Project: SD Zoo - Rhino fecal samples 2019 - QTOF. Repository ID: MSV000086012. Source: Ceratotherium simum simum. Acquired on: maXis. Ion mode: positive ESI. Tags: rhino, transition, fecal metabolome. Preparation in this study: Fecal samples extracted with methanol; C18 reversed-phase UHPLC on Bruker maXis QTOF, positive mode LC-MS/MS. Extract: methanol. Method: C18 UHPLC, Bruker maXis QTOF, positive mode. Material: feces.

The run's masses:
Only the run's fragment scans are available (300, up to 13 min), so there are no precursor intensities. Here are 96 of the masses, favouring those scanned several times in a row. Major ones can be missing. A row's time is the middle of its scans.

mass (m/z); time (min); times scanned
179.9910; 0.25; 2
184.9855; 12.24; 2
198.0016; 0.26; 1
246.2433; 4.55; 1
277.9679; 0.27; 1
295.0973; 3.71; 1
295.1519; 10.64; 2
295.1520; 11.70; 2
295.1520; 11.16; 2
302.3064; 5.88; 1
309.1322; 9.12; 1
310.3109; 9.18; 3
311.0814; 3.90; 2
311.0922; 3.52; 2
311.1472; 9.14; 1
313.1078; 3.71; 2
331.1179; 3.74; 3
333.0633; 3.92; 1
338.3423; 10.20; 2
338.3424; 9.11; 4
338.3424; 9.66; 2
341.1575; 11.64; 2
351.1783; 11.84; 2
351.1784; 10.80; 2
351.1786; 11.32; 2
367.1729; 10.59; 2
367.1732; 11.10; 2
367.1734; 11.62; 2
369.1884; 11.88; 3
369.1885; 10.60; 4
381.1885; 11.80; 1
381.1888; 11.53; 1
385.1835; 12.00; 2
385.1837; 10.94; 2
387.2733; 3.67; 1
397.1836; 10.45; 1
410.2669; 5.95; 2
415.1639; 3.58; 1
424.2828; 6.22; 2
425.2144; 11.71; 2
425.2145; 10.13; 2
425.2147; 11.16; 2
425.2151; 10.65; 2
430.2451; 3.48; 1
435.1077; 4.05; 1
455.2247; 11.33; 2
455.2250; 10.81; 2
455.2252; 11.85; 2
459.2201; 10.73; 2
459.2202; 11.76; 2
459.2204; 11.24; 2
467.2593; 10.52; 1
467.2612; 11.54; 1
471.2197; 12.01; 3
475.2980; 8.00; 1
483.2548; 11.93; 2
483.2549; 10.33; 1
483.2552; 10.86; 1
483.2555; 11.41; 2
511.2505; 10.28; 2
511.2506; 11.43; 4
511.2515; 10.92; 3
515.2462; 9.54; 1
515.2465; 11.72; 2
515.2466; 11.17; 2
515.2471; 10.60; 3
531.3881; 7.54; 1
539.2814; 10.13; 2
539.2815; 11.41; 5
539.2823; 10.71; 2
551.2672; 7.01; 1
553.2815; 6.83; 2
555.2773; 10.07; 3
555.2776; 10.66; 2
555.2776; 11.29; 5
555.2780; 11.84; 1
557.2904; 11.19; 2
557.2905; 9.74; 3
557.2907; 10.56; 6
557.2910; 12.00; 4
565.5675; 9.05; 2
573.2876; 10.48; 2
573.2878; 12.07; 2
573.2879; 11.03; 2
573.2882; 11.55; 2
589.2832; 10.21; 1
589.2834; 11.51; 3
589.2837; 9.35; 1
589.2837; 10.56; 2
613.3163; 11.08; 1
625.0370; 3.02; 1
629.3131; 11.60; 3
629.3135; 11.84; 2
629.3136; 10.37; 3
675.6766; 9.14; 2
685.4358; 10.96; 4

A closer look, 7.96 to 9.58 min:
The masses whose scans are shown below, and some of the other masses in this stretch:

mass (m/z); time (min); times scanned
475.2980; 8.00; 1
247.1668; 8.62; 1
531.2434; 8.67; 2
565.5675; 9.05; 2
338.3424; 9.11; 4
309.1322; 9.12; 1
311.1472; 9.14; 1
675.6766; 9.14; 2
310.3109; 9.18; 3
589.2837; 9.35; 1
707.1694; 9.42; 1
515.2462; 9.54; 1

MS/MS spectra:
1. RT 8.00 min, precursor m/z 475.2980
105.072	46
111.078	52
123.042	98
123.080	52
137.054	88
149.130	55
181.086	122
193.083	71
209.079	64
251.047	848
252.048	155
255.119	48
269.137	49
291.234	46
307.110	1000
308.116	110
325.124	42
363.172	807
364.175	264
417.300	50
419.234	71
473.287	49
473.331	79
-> Ion C28H44O4P+, likely [M+H]+ of C28H43O4P; structure open.
Annotated peaks: 419.234 C24H36O4P+ loss of C4H8; 363.172 C20H28O4P+ loss of C8H16; 307.110 C16H20O4P+ loss of C12H24; 123.080 C8H11O+
Candidates for C28H43O4P [M+H]+, with the chance of each: 0.44 bis(2,4-ditert-butylphenyl) hydrogen phosphate, CC(C)(C)c1ccc(OP(=O)(O)Oc2ccc(C(C)(C)C)cc2C(C)(C)C)c(C(C)(C)C)c1; 0.07 bis(2,6-ditert-butylphenyl) hydrogen phosphate, CC(C)(C)c1cccc(C(C)(C)C)c1OP(=O)(O)Oc1c(C(C)(C)C)cccc1C(C)(C)C; 0.04 bis(4-tert-butylphenyl) 2-ethylhexyl phosphate, CCCCC(CC)COP(=O)(Oc1ccc(C(C)(C)C)cc1)Oc1ccc(C(C)(C)C)cc1; 0.03 CC(C)(C)CC(C)(C)c1ccc(OP(=O)(O)Oc2ccc(C(C)(C)CC(C)(C)C)cc2)cc1; 0.42 none of these

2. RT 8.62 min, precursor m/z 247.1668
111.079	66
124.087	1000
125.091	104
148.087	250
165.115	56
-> Ion formula probably C12H19N6+.
Annotated peaks: 148.087 C8H10N3+ loss of C4H9N3; 124.087 C6H10N3+ loss of C6H9N3

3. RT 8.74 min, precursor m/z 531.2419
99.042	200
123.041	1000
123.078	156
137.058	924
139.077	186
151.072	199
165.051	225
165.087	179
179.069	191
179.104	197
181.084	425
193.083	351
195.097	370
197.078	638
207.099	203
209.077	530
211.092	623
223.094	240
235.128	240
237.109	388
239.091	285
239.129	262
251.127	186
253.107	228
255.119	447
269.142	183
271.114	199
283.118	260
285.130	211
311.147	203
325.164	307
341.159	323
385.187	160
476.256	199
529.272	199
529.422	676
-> Ion formula probably C25H39O12+. This scan alone may not settle the call. Some main peaks are unassigned, so the spectrum may be mixed.

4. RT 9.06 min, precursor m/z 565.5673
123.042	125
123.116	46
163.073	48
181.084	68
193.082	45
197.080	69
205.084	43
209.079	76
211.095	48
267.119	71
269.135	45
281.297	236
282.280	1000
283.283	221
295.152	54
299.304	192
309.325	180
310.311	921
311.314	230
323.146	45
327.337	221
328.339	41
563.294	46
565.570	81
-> [M+H]+ of C36H72N2O2; probably N-[2-(hexadecanoylamino)ethyl]octadecanamide, CCCCCCCCCCCCCCCCCC(=O)NCCNC(=O)CCCCCCCCCCCCCCC or a near isomer. Class: Fatty Acyls.
Annotated peaks: 565.570 C36H73N2O2+ (precursor); 327.337 C20H43N2O+; 310.311 C20H40NO+; 309.325 C20H41N2+; 299.304 C18H39N2O+; 282.280 C18H36NO+; 281.297 C18H37N2+; 123.116 C9H15+

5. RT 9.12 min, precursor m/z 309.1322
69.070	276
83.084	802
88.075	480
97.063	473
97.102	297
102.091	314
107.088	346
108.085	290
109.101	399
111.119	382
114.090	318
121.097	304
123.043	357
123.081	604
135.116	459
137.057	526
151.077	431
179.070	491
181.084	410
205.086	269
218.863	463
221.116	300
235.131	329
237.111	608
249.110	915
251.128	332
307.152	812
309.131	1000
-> Ion formula probably C14H22NaO6+. This scan alone may not settle the call.
Annotated peaks: 309.131 C14H22NaO6+ (precursor); 251.128 C14H19O4+; 249.110 C12H18NaO4+ loss of C2H4O2; 205.086 C12H13O3+; 151.077 C9H11O2+ loss of C5H11NaO4; 135.116 C10H15+ loss of C4H7NaO6; 123.081 C8H11O+ loss of C6H11NaO5; 109.101 C8H13+; 97.102 C7H13+; 97.063 C4H10NaO+; 69.070 C5H9+

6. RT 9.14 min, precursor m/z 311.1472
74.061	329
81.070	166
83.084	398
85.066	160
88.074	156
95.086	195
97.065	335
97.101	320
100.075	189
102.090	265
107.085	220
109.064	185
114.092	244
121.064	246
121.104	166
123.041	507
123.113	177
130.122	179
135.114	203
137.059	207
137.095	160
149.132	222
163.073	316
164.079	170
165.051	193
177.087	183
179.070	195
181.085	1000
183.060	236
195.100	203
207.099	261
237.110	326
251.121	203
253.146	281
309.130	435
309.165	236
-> Ion formula probably C16H23O6+. This scan alone may not settle the call.

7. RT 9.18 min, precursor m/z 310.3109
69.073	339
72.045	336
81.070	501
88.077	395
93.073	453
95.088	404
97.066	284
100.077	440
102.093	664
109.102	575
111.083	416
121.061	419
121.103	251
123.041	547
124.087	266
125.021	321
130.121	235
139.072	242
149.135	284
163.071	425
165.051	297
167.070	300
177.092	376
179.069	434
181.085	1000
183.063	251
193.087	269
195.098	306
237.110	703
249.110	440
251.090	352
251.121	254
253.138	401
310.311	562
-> Ion formula probably C20H40NO+. This scan alone may not settle the call. Some main peaks are unassigned, so the spectrum may be mixed.

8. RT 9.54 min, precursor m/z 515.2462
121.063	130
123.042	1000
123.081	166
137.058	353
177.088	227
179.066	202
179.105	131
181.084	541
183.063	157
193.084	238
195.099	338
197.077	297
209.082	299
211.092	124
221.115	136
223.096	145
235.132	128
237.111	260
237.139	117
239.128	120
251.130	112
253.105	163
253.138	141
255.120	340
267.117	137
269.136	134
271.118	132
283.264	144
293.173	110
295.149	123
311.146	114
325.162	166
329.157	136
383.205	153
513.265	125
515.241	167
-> Ion formula probably C23H40NaO11+. This scan alone may not settle the call.
Annotated peaks: 515.241 C23H40NaO11+ (precursor); 383.205 C18H32NaO7+ loss of C5H8O4; 329.157 C14H26NaO7+ loss of C9H14O4; 325.162 C15H26NaO6+ loss of C8H14O5; 311.146 C14H24NaO6+; 283.264 C18H35O2+; 271.118 C13H19O6+; 269.136 C12H22NaO5+; 253.105 C11H18NaO5+; 239.128 C13H19O4+; 221.115 C11H18NaO3+; 179.105 C9H16NaO2+; 123.081 C8H11O+

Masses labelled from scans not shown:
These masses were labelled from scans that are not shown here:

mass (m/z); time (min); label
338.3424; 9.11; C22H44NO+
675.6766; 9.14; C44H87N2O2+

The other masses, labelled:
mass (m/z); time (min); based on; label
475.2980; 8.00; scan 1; probably C28H43O4P [M+H]+
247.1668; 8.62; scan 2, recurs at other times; tentatively C12H19N6+ (perhaps background, or a peak's tail)
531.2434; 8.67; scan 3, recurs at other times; tentatively C25H39O12+ (the spectrum may be mixed) (perhaps background, or a peak's tail)
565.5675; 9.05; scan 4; likely N-[2-(hexadecanoylamino)ethyl]octadecanamide or an isomer, C36H72N2O2 [M+H]+, usually a lab contaminant
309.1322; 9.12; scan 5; tentatively C14H22NaO6+
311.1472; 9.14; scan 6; tentatively C16H23O6+
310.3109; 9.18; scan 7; tentatively C20H40NO+ (the spectrum may be mixed)
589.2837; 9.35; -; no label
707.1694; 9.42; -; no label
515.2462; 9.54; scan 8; tentatively C23H40NaO11+